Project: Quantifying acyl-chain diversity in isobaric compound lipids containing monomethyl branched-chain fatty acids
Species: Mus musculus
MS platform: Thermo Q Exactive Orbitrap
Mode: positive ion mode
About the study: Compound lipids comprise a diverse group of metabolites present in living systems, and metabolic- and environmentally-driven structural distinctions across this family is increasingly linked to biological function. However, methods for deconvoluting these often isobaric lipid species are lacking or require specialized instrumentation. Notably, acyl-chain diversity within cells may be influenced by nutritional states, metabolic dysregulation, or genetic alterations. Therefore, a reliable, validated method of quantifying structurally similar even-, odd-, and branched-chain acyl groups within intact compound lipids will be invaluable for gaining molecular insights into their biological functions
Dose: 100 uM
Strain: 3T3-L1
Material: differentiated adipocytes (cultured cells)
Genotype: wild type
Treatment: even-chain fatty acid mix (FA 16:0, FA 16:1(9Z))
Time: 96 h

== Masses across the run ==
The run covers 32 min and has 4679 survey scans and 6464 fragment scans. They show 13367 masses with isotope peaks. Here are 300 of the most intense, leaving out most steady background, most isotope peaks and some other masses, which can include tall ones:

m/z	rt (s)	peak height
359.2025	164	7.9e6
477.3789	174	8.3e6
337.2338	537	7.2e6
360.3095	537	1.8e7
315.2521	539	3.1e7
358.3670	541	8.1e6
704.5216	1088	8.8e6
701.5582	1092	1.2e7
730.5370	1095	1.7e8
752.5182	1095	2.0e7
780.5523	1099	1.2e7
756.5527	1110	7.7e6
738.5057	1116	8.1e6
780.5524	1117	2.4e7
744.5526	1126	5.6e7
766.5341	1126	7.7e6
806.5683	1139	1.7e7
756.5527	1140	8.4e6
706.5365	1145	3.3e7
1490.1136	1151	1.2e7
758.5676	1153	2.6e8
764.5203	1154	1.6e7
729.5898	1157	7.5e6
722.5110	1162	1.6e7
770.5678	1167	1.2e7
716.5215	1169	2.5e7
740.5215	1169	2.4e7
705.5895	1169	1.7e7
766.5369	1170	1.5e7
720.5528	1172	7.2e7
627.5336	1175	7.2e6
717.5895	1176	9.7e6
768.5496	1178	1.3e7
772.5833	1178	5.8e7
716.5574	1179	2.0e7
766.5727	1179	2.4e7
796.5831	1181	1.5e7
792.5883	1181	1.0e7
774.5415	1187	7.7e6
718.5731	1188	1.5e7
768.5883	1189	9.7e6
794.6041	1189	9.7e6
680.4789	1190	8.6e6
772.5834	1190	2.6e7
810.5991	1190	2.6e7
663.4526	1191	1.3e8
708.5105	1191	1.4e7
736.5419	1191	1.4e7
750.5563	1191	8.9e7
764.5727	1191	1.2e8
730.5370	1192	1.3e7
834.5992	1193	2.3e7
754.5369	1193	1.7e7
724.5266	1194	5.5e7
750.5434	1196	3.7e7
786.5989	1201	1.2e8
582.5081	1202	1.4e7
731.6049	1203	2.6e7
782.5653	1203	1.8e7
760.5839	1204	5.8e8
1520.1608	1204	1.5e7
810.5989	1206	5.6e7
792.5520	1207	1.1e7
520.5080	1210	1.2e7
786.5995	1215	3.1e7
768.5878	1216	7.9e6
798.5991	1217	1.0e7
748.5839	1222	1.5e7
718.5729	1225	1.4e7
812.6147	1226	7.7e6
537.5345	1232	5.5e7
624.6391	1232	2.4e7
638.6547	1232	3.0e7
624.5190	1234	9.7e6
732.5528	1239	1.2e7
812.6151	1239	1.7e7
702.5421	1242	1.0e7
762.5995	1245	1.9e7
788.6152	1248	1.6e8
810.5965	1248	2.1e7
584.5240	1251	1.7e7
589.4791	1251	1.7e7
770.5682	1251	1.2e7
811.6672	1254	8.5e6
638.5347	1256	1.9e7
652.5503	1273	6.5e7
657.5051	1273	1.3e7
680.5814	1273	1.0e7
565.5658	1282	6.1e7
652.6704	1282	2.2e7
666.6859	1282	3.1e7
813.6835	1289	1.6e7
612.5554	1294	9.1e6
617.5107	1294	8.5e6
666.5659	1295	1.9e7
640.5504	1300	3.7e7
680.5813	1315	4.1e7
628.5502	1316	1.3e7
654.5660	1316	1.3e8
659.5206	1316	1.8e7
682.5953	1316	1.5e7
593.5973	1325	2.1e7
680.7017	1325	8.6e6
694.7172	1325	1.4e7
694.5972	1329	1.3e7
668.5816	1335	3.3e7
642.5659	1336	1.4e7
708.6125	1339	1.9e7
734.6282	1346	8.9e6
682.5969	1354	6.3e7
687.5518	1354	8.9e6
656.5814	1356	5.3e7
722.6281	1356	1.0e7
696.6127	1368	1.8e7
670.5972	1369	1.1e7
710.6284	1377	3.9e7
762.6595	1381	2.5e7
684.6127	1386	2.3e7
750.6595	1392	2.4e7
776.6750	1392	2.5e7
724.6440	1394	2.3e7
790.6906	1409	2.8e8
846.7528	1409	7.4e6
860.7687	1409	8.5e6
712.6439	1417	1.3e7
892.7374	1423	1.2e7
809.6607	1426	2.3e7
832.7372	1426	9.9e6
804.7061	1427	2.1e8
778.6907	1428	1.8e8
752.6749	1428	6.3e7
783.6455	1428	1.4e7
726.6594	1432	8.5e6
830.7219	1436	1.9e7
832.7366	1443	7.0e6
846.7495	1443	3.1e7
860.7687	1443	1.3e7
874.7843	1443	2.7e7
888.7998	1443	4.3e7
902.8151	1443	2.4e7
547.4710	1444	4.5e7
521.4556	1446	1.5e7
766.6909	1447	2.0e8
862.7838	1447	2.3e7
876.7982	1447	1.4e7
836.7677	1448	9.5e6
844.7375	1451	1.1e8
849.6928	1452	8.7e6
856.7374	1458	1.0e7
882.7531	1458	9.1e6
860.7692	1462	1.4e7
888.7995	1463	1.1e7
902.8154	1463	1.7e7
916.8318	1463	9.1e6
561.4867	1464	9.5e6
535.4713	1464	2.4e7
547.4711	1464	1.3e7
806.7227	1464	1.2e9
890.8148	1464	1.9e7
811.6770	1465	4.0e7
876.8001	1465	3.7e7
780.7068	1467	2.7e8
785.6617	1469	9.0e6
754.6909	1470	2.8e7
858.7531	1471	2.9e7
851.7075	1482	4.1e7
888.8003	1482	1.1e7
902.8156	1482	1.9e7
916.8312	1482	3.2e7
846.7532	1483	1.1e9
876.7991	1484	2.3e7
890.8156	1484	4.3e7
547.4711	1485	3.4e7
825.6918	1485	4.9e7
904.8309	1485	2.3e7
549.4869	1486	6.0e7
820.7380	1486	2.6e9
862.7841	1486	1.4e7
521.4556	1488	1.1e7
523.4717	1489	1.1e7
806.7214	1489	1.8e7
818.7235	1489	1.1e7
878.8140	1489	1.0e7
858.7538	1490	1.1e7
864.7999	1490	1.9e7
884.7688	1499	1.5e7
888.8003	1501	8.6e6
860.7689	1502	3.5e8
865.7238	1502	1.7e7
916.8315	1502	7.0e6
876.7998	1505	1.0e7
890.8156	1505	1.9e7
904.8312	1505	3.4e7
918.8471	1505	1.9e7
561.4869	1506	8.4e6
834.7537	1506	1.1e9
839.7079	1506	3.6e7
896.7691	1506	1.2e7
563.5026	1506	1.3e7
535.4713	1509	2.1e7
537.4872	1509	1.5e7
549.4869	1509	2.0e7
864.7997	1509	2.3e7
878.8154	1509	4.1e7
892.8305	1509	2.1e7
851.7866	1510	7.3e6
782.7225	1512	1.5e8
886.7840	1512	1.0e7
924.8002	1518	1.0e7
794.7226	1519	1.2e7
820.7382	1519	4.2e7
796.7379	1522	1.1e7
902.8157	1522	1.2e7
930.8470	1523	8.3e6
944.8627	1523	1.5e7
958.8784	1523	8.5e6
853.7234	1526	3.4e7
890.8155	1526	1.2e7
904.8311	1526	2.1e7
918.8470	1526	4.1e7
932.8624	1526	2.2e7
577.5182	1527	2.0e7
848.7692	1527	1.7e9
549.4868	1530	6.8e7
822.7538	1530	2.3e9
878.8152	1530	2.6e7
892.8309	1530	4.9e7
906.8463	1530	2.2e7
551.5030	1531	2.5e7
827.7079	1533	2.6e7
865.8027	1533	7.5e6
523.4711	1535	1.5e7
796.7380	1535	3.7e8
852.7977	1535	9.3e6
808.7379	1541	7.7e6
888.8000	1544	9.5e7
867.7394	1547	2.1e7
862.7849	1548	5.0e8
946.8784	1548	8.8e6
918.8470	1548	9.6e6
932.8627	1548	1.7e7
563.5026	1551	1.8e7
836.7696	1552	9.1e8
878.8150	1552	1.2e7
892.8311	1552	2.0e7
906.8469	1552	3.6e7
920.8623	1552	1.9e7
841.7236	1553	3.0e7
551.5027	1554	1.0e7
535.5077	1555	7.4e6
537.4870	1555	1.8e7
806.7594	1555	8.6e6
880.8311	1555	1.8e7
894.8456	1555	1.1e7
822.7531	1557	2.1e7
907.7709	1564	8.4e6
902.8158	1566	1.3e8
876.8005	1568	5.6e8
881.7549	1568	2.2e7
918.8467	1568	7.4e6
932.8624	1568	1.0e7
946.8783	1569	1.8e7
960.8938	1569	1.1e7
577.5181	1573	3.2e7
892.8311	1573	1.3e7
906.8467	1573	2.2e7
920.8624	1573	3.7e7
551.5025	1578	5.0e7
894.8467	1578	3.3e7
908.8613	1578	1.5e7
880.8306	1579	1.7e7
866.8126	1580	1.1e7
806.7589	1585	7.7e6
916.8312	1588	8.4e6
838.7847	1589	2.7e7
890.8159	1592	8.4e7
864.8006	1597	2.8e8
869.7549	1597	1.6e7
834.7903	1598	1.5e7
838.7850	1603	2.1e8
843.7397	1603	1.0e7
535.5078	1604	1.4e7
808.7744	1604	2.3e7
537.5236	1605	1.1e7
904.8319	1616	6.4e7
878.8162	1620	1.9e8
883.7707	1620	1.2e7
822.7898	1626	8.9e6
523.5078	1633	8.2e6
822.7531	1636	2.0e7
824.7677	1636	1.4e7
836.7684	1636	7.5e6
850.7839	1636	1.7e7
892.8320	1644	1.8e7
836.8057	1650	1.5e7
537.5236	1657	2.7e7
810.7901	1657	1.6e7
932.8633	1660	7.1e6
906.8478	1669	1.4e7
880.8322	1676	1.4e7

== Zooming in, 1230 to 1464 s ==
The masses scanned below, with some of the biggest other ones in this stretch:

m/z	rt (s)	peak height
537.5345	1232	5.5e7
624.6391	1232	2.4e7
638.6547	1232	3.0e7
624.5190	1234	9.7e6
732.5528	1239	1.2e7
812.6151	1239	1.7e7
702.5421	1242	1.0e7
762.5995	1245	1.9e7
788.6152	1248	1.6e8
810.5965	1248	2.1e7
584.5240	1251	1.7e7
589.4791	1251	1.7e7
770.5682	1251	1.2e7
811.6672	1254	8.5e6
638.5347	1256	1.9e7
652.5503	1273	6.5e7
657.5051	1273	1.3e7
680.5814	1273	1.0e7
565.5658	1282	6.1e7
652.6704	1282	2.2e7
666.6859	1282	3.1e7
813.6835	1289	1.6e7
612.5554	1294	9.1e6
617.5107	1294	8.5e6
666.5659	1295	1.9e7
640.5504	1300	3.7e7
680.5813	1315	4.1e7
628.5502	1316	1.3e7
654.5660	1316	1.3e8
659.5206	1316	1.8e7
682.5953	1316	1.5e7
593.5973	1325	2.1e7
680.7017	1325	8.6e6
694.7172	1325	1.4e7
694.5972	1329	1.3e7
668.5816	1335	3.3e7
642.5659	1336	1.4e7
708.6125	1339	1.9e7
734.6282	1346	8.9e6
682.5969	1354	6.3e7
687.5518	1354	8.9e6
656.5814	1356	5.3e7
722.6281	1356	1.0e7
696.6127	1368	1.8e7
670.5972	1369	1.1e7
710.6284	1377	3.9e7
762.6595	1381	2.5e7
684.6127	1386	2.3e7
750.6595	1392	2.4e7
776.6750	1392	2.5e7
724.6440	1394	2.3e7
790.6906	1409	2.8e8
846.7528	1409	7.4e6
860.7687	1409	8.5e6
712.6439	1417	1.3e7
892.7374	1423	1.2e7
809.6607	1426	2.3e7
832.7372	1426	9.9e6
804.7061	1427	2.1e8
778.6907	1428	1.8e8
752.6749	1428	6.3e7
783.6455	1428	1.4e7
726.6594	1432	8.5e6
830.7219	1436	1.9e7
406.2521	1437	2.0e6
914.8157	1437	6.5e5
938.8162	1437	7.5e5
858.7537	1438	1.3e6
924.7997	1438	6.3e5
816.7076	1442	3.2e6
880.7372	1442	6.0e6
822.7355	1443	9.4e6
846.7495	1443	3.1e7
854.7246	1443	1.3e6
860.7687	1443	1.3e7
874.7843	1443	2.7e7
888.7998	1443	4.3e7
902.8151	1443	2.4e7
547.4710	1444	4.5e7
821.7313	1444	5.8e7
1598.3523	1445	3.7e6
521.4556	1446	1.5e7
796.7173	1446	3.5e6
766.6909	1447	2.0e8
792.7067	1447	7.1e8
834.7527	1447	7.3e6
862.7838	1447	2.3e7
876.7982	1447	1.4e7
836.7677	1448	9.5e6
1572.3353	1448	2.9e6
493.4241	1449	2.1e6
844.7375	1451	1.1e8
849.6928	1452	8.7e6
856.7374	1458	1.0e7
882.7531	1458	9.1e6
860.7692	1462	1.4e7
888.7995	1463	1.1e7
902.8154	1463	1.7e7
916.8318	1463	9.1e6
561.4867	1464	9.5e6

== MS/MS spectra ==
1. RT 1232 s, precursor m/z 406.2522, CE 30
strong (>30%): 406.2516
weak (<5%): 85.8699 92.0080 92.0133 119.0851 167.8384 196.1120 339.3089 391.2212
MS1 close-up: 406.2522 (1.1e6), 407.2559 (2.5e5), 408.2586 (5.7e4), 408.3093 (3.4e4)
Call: Tentative composition C30H32N+. A better scan would help confirm this.

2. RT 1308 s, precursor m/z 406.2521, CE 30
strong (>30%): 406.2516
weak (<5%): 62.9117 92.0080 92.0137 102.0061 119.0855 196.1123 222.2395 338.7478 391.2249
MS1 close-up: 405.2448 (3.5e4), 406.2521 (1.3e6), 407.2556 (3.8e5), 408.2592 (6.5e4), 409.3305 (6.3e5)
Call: Composition C30H32N+; not identified further. A better scan would help confirm this.

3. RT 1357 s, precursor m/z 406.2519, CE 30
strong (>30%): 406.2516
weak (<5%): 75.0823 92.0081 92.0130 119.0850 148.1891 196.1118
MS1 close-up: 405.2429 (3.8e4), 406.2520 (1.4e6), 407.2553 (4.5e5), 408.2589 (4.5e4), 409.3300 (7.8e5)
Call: Tentative composition C30H32N+. A better scan would help confirm this.

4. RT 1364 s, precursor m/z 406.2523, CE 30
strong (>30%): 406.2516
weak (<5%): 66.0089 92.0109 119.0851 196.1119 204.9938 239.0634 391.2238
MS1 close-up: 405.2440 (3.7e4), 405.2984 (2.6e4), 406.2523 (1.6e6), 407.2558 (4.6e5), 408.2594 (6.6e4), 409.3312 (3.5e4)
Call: Composition C30H32N+; not identified further. A better scan would help confirm this.

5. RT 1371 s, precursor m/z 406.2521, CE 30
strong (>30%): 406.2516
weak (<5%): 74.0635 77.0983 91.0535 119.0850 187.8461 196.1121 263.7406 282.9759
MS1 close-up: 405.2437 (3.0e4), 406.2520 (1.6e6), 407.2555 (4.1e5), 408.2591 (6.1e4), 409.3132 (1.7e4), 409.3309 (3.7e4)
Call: [M+H]+ of C30H31N, probably diAMS, CC(C)(c1ccccc1)c1ccc(Nc2ccc(C(C)(C)c3ccccc3)cc2)cc1. (p = 0.81).
Peaks:
  91.0535 C7H7+
  119.0850 C9H11+ (*C(C)(C)c1ccccc1)
  196.1121 C14H14N+
  406.2516 precursor
Possible structures for C30H31N [M+H]+ (probability):
  diAMS, CC(C)(c1ccccc1)c1ccc(Nc2ccc(C(C)(C)c3ccccc3)cc2)cc1: 0.81
  CC(C)(c1ccccc1)c1ccc(Nc2cccc(C(C)(C)c3ccccc3)c2)cc1: 0.07
  CC(C)(c1ccccc1)c1cccc(Nc2cccc(C(C)(C)c3ccccc3)c2)c1: 0.04
  other: 0.08

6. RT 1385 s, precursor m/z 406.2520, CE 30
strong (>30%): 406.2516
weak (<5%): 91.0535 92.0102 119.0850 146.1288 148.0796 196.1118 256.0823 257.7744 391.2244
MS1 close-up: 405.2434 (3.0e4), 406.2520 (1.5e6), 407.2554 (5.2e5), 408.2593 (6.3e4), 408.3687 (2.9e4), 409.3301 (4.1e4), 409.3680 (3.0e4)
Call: Composition C30H32N+; not identified further. A better scan would help confirm this.

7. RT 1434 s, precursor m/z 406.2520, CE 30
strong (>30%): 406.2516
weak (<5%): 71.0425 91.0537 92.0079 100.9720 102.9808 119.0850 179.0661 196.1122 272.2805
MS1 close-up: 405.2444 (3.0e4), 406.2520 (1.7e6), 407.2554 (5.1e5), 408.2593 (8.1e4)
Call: Tentative composition C30H32N+.

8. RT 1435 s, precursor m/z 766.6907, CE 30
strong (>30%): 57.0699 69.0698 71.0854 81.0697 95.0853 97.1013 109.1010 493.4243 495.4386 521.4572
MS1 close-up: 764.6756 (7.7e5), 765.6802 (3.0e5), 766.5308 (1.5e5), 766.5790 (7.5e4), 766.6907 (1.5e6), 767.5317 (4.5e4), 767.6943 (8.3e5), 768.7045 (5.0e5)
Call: Composition C47H92NO6+; not identified further. (p = 0.99).
Peaks:
  57.0699 C4H9+
  69.0698 C5H9+
  71.0854 C5H11+
  81.0697 C6H9+
  95.0853 C7H11+
  97.1013 C7H13+
  109.1010 C8H13+
  493.4243 C31H57O4+
  495.4386 C31H59O4+

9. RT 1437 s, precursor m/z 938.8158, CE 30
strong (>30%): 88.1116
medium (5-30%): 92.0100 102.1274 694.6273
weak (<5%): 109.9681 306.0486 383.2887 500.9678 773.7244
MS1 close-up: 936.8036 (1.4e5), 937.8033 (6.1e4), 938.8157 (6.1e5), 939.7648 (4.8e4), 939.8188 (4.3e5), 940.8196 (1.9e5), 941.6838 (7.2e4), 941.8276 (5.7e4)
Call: Tentative composition C60H108NO6+. (p = 0.72)

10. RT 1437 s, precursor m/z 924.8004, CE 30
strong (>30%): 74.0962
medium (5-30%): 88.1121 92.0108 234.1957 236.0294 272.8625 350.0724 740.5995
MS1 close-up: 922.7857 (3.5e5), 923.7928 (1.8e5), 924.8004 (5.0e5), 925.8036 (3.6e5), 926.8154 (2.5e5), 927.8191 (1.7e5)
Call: Tentative composition C57H107NNaO6+. Another ion of the same compound would help confirm this. (p = 0.58).
Peaks:
  74.0962 C4H12N+
  88.1121 C5H14N+
  92.0108 C3H3NNaO+

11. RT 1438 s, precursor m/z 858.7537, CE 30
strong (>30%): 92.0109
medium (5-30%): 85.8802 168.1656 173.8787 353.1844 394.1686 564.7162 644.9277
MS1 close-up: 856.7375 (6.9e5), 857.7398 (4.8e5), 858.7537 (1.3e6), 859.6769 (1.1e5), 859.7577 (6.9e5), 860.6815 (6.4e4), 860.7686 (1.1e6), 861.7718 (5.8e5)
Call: Tentative composition C54H100NO6+.

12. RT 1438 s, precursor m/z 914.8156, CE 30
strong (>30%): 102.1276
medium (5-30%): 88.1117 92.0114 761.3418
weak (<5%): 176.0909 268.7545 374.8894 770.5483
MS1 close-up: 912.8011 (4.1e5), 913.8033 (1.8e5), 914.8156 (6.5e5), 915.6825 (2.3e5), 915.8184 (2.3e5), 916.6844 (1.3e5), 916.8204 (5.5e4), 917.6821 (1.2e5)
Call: Tentative composition C58H108NO6+. A better scan would help confirm this. (p = 0.80).
Peaks:
  176.0909 C7H14NO4+

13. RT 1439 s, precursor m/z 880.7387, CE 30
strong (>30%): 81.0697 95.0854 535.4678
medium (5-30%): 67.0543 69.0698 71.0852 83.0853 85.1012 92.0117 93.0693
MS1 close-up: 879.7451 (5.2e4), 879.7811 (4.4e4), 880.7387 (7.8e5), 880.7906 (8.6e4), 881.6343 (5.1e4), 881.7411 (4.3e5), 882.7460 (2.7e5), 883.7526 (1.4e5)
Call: Composition C56H98NO6+; not identified further. (p = 0.99). Class: Glycerolipids.
Peaks:
  67.0543 C5H7+
  69.0698 C5H9+
  71.0852 C5H11+
  81.0697 C6H9+
  83.0853 C6H11+
  85.1012 C6H13+
  93.0693 C7H9+
  95.0854 C7H11+

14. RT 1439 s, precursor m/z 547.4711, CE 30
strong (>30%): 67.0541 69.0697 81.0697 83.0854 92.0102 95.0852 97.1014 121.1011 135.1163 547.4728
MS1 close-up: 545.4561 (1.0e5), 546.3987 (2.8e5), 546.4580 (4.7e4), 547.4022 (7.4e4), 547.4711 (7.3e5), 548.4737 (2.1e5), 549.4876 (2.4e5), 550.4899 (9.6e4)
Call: Composition C35H63O4+; not identified further. (p = 0.99).
Peaks:
  67.0541 C5H7+
  69.0697 C5H9+
  81.0697 C6H9+
  83.0854 C6H11+
  95.0852 C7H11+
  97.1014 C7H13+
  121.1011 C9H13+
  135.1163 C10H15+
  547.4728 precursor

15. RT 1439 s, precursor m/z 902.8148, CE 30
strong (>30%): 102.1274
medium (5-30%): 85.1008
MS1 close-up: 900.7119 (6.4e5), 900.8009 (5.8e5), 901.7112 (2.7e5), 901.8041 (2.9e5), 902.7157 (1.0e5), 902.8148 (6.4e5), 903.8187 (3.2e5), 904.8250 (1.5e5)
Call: Composition C57H108NO6+; not identified further. (p = 0.98).
Peaks:
  85.1008 C6H13+

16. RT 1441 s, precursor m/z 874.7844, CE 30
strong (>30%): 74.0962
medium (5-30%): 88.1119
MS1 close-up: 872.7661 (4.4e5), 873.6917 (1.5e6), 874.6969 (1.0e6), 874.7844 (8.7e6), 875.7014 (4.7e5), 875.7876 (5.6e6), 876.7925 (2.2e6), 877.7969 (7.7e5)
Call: Tentative composition C55H104NO6+. (p = 0.83)

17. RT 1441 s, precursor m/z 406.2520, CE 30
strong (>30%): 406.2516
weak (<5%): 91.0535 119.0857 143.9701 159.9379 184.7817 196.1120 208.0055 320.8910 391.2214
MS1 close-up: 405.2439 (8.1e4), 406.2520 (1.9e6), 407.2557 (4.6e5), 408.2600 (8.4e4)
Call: [M+H]+ of C30H31N, probably diAMS, CC(C)(c1ccccc1)c1ccc(Nc2ccc(C(C)(C)c3ccccc3)cc2)cc1.

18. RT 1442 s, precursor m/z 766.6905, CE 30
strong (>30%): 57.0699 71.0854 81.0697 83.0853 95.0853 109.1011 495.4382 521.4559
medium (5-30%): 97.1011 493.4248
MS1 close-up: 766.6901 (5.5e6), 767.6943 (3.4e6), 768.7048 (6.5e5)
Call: Lipid: TG 44:1 (C47H88O6, [M+NH4]+).
Peaks:
  57.0699 C4H9+
  71.0854 C5H11+
  81.0697 C6H9+
  83.0853 C6H11+
  95.0853 C7H11+
  97.1011 C7H13+
  109.1011 C8H13+
  493.4248 C31H57O4+
  495.4382 C31H59O4+
  521.4559 C33H61O4+

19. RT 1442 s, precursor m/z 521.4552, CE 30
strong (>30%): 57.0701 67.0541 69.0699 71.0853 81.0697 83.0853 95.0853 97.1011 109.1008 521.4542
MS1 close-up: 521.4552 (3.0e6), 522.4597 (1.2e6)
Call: Appears at about the same time as scan 18, whose fragments include this mass, so it may be a piece formed before the scan. Without that clue: Composition C33H61O4+; not identified further. (p = 0.99).
Peaks:
  57.0701 C4H9+
  67.0541 C5H7+
  69.0699 C5H9+
  71.0853 C5H11+
  81.0697 C6H9+
  83.0853 C6H11+
  95.0853 C7H11+
  97.1011 C7H13+
  109.1008 C8H13+
  521.4542 precursor

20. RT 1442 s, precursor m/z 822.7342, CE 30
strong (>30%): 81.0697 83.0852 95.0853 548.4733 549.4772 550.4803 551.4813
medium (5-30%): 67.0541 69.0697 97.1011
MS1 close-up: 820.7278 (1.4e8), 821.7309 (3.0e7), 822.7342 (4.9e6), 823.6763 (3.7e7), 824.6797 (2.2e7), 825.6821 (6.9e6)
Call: Tentative composition C51H98NO6+. What was isolated is the M+2 isotope of that ion. (p = 0.58)

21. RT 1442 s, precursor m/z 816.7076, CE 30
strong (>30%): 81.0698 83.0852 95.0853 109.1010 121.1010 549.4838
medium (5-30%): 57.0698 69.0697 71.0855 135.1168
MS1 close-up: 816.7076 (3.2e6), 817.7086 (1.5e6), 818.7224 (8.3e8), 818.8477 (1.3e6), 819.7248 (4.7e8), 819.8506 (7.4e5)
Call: Level 3: TG 48:4 | C51H90O6 | [M+NH4]+.
Peaks:
  57.0698 C4H9+
  69.0697 C5H9+
  71.0855 C5H11+
  81.0698 C6H9+
  83.0852 C6H11+
  95.0853 C7H11+
  109.1010 C8H13+
  121.1010 C9H13+
  135.1168 C10H15+

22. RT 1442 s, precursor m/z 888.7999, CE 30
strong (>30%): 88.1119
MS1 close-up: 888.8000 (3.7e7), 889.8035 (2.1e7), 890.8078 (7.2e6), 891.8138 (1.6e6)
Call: Tentative composition C56H106NO6+. A better scan would help confirm this. (p = 0.85)

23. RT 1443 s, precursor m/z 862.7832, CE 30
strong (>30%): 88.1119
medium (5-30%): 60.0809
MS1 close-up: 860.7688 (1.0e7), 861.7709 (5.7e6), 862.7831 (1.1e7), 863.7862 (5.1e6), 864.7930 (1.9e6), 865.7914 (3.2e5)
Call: Tentative composition C54H104NO6+. (p = 0.83)

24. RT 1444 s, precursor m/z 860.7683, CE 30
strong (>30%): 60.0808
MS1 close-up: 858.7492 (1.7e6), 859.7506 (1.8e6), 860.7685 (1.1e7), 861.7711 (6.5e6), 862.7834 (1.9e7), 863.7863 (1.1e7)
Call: Tentative composition C54H102NO6+. (p = 0.83)

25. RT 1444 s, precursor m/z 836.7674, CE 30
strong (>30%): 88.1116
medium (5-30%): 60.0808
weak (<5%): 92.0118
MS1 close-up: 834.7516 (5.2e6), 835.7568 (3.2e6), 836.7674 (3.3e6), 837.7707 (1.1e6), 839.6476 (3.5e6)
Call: Tentative composition C52H102NO6+. (p = 0.83)

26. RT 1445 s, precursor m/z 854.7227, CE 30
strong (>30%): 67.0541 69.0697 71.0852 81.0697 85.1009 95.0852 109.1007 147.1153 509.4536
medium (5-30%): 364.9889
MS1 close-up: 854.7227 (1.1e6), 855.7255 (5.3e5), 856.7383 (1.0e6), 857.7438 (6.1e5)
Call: Likely formula C54H92O6 ([M+NH4]+, ion C54H96NO6+). (p = 1.00).
Peaks:
  67.0541 C5H7+
  69.0697 C5H9+
  71.0852 C5H11+
  81.0697 C6H9+
  85.1009 C6H13+
  95.0852 C7H11+
  109.1007 C8H13+
  509.4536 C32H61O4+

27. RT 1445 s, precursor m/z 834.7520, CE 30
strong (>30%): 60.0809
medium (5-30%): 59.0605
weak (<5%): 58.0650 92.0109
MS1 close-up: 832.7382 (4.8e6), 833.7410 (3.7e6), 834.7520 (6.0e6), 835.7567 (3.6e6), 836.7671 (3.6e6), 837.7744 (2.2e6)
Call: Tentative composition C52H100NO6+. (p = 0.67)

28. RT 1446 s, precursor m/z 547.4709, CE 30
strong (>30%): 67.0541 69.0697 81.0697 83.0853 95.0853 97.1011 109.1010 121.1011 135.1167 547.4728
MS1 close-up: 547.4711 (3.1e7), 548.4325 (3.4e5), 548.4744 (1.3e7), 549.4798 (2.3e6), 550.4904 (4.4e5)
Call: Composition C35H63O4+; not identified further. (p = 0.99). Class: Glycerolipids.
Peaks:
  67.0541 C5H7+
  69.0697 C5H9+
  81.0697 C6H9+
  83.0853 C6H11+
  95.0853 C7H11+
  97.1011 C7H13+
  109.1010 C8H13+
  121.1011 C9H13+
  135.1167 C10H15+
  547.4728 precursor

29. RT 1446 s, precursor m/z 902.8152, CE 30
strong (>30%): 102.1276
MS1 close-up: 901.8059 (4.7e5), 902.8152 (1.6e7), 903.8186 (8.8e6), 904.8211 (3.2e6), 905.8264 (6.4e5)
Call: Composition C57H108NO6+; not identified further. (p = 0.98) Class: Glycerolipids.

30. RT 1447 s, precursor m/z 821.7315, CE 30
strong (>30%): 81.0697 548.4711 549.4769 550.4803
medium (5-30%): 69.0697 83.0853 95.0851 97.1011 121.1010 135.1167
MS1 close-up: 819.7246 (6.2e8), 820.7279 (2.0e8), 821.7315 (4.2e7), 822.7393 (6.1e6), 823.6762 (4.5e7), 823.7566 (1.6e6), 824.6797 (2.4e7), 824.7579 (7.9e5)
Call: Tentative composition C50H97N2O6+. Another ion of the same compound would help confirm this. (p = 0.61).
Peaks:
  69.0697 C5H9+
  81.0697 C6H9+
  83.0853 C6H11+
  95.0851 C7H11+
  97.1011 C7H13+
  121.1010 C9H13+
  135.1167 C10H15+
  550.4803 C34H64NO4+

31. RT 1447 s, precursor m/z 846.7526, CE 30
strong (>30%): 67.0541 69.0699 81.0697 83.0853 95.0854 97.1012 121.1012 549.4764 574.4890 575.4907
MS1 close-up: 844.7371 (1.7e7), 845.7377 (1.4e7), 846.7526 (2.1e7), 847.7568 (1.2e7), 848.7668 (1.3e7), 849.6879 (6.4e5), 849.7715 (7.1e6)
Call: Tentative composition C53H100NO6+. (p = 0.87).
Peaks:
  67.0541 C5H7+
  69.0699 C5H9+
  81.0697 C6H9+
  83.0853 C6H11+
  95.0854 C7H11+
  97.1012 C7H13+
  121.1012 C9H13+
  575.4907 C36H65NO4+•

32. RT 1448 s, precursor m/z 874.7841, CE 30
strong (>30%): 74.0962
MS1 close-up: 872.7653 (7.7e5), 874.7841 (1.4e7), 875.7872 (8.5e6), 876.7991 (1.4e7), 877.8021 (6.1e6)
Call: Tentative composition C55H104NO6+. A better scan would help confirm this. (p = 0.81)

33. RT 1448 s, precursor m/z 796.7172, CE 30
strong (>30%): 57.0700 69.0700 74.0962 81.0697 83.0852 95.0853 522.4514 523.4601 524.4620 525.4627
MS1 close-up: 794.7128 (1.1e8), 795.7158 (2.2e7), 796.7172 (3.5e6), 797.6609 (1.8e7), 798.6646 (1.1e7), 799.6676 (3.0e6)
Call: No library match. Formula: undetermined. Small ions: 95.0853 C7H11+, 83.0852 C6H11+, 81.0697 C6H9+, 74.0962 C4H12N+, 69.0700 C5H9+, 57.0700 C4H9+.

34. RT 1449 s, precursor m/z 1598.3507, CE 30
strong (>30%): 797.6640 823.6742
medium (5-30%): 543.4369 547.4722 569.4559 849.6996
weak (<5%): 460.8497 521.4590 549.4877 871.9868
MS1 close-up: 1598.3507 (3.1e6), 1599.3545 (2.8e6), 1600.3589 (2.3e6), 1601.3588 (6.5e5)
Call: Tentative composition C102H181O12+. Another ion of the same compound would help confirm this. Much of the strong signal is not assigned to this ion.

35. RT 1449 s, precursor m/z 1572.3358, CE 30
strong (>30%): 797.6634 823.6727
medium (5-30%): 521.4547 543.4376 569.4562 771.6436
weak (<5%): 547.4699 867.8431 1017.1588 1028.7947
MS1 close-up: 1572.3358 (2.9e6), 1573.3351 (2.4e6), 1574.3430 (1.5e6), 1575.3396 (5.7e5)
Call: Composition C98H180NaO12+; not identified further. Another ion of the same compound would help confirm this. Much of the strong signal is not assigned to this ion.

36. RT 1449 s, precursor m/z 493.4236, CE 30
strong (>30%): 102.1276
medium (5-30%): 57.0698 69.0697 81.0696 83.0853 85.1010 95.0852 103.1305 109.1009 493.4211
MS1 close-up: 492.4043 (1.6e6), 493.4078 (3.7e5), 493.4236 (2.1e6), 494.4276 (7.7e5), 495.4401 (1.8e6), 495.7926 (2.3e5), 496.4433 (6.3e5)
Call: Appears at about the same time as scan 18, which has this ion among its fragments, so it may be a piece formed before the scan. Without that clue: Tentative composition C31H57O4+. May be an in-source fragment.

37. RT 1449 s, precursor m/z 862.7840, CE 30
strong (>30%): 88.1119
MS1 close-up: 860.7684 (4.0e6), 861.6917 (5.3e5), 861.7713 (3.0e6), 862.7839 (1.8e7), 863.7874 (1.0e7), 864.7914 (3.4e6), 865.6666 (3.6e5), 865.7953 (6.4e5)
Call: Tentative composition C54H104NO6+. (p = 0.83)

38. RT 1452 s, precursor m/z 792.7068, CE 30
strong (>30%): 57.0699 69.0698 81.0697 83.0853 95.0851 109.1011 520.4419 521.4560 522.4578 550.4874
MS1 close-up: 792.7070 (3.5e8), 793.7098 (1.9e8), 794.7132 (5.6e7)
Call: Lipid: TG 46:2 (C49H90O6, [M+NH4]+).
Peaks:
  57.0699 C4H9+
  69.0698 C5H9+
  81.0697 C6H9+
  83.0853 C6H11+
  95.0851 C7H11+
  109.1011 C8H13+
  521.4560 C33H61O4+

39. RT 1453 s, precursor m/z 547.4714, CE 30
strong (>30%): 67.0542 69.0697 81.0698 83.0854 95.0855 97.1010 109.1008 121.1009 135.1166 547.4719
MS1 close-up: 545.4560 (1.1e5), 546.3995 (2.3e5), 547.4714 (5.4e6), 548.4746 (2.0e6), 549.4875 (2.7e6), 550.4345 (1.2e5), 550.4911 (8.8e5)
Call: Composition C35H63O4+; not identified further. (p = 0.99).
Peaks:
  67.0542 C5H7+
  69.0697 C5H9+
  81.0698 C6H9+
  83.0854 C6H11+
  95.0855 C7H11+
  97.1010 C7H13+
  109.1008 C8H13+
  121.1009 C9H13+
  135.1166 C10H15+
  547.4719 precursor

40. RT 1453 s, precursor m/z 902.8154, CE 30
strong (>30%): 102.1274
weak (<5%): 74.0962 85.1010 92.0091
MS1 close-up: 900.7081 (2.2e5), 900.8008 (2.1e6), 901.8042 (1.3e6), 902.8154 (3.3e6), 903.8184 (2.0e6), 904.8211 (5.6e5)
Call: Composition C57H108NO6+; not identified further. (p = 0.98).
Peaks:
  85.1010 C6H13+

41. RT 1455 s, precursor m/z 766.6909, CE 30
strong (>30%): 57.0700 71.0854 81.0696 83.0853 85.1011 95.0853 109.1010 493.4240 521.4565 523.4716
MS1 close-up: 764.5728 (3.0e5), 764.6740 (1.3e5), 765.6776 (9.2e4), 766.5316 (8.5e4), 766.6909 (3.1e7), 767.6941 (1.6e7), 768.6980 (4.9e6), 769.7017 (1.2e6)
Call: triacylglycerol; TG 44:1; C47H88O6; [M+NH4]+.
Peaks:
  57.0700 C4H9+
  71.0854 C5H11+
  81.0696 C6H9+
  83.0853 C6H11+
  85.1011 C6H13+
  95.0853 C7H11+
  109.1010 C8H13+
  493.4240 C31H57O4+
  521.4565 C33H61O4+
  523.4716 C33H63O4+

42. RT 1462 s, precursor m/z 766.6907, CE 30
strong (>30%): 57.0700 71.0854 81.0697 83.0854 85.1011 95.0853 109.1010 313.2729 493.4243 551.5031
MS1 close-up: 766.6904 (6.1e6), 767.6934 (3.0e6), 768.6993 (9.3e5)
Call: [M+NH4]+ of TG 44:1, C47H88O6 (rule-based lipid annotation).
Peaks:
  57.0700 C4H9+
  71.0854 C5H11+
  81.0697 C6H9+
  83.0854 C6H11+
  85.1011 C6H13+
  95.0853 C7H11+
  109.1010 C8H13+
  313.2729 C19H37O3+
  493.4243 C31H57O4+
  551.5031 C35H67O4+

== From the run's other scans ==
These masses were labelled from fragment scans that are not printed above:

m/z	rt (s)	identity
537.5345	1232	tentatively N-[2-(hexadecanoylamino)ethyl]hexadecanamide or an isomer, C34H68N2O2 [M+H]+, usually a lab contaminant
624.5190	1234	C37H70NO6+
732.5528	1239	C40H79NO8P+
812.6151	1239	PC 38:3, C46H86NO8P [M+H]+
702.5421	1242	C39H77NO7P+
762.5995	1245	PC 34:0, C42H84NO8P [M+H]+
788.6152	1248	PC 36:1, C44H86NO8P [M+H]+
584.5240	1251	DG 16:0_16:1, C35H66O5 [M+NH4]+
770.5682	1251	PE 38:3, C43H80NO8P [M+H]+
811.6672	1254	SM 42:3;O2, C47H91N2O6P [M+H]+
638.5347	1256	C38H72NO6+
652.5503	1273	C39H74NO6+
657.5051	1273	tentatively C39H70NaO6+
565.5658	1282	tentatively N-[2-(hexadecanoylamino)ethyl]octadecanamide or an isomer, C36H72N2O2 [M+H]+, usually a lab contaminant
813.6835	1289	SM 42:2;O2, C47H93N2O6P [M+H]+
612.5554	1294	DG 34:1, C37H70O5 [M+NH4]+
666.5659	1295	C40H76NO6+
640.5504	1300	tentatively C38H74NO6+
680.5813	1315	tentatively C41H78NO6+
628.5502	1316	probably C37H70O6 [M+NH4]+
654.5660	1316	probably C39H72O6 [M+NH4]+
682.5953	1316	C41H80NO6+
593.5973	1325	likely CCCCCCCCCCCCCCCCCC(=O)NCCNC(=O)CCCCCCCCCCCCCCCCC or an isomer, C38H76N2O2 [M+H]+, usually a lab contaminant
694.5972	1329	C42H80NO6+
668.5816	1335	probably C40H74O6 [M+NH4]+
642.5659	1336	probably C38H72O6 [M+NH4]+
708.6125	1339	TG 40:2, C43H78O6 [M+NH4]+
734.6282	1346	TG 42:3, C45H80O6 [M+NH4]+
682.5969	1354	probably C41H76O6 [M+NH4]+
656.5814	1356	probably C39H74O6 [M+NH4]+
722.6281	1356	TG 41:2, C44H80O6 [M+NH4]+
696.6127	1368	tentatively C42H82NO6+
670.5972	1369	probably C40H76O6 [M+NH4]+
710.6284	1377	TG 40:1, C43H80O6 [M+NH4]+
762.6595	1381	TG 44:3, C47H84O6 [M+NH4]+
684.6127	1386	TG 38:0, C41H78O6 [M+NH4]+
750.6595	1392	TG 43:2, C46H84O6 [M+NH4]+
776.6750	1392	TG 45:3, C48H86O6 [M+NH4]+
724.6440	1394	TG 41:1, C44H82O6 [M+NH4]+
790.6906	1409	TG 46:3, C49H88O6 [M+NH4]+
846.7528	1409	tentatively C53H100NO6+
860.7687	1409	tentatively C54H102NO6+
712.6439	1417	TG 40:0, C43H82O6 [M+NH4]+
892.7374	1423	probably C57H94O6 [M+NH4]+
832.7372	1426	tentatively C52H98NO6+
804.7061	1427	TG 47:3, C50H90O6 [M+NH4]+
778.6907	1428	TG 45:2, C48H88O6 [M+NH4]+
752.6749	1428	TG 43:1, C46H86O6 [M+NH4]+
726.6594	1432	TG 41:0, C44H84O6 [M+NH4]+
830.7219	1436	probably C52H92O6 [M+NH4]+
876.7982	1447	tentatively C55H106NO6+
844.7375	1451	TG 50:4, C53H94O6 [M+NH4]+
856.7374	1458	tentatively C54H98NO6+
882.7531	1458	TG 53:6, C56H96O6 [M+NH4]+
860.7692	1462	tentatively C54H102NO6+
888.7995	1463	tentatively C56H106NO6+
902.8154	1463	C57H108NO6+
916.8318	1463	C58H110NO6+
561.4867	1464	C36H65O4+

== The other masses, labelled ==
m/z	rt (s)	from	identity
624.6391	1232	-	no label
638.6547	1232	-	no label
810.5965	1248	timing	probably [M+Na]+ of the molecule that gives 788.6152 (PC 36:1)
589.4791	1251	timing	probably [M+Na]+ of the molecule that gives 584.5240 (DG 16:0_16:1)
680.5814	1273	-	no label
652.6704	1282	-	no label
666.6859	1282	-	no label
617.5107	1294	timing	probably [M+Na]+ of the molecule that gives 612.5554 (DG 34:1)
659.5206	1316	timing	probably [M+Na]+ of the molecule that gives 654.5660 (C39H72O6)
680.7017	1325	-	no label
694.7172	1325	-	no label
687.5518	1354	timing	probably [M+Na]+ of the molecule that gives 682.5969 (C41H76O6)
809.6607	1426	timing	probably [M+Na]+ of the molecule that gives 804.7061 (TG 47:3)
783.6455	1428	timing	probably [M+Na]+ of the molecule that gives 778.6907 (TG 45:2)
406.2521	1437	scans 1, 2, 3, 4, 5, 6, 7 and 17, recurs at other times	likely diAMS, C30H31N [M+H]+, usually a lab contaminant (perhaps background, or a peak's tail)
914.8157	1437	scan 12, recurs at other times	tentatively C58H108NO6+ (perhaps background, or a peak's tail)
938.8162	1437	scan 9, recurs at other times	tentatively C60H108NO6+ (perhaps background, or a peak's tail)
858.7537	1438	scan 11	tentatively C54H100NO6+
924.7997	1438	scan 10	tentatively C57H107NNaO6+
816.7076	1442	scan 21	TG 48:4, C51H90O6 [M+NH4]+
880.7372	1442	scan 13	C56H98NO6+
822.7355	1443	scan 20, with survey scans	probably an isotope peak of 818.7221
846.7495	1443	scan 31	tentatively C53H100NO6+
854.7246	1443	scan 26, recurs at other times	probably C54H92O6 [M+NH4]+ (perhaps background, or a peak's tail)
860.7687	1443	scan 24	tentatively C54H102NO6+
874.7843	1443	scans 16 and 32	tentatively C55H104NO6+
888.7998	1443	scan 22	tentatively C56H106NO6+
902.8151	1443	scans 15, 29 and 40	C57H108NO6+
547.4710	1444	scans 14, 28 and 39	C35H63O4+
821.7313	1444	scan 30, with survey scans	probably an isotope peak of 818.7221, and not the ion that its scan alone suggests
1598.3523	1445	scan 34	tentatively C102H181O12+ (the spectrum may be mixed)
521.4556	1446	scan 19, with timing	C33H61O4+, probably an in-source fragment of the molecule that gives 792.7067 (TG 46:2)
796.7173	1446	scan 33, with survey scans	probably an isotope peak of 792.7067
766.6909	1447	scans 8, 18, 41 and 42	TG 44:1, C47H88O6 [M+NH4]+
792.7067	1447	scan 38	TG 46:2, C49H90O6 [M+NH4]+
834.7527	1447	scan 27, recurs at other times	tentatively C52H100NO6+ (perhaps background, or a peak's tail)
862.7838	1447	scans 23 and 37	tentatively C54H104NO6+
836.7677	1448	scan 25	tentatively C52H102NO6+
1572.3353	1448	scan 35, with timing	probably [2M+Na]+ of the molecule that gives 792.7067 (TG 46:2)
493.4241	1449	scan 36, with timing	C31H57O4+, probably an in-source fragment of the molecule that gives 766.6909 (TG 44:1)
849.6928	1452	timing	probably [M+Na]+ of the molecule that gives 844.7375 (TG 50:4)

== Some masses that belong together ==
- At 1248 s, 2 masses probably come from one molecule, PC 36:1 (C44H86NO8P): 788.6152 [M+H]+ and 810.5965 [M+Na]+.
- At 1251 s, 2 masses probably come from one molecule, DG 16:0_16:1 (C35H66O5): 584.5240 [M+NH4]+ and 589.4791 [M+Na]+.
- At 1294 s, 2 masses probably come from one molecule, DG 34:1 (C37H70O5): 612.5554 [M+NH4]+ and 617.5107 [M+Na]+.
- At 1316 s, 2 masses probably come from one molecule, C39H72O6: 654.5660 [M+NH4]+ and 659.5206 [M+Na]+.
- At 1354 s, 2 masses probably come from one molecule, C41H76O6: 682.5969 [M+NH4]+ and 687.5518 [M+Na]+.
- At 1427 s, 2 masses probably come from one molecule, TG 47:3 (C50H90O6): 804.7061 [M+NH4]+ and 809.6607 [M+Na]+.
- At 1428 s, 2 masses probably come from one molecule, TG 45:2 (C48H88O6): 778.6907 [M+NH4]+ and 783.6455 [M+Na]+.
- At 1447 s, 3 masses probably come from one molecule, TG 46:2 (C49H90O6): 792.7067 [M+NH4]+, 1572.3353 [2M+Na]+ and 521.4556 fragment.
- At 1447 s, 2 masses probably come from one molecule, TG 44:1 (C47H88O6): 766.6909 [M+NH4]+ and 493.4241 fragment.
- At 1451 s, 2 masses probably come from one molecule, TG 50:4 (C53H94O6): 844.7375 [M+NH4]+ and 849.6928 [M+Na]+.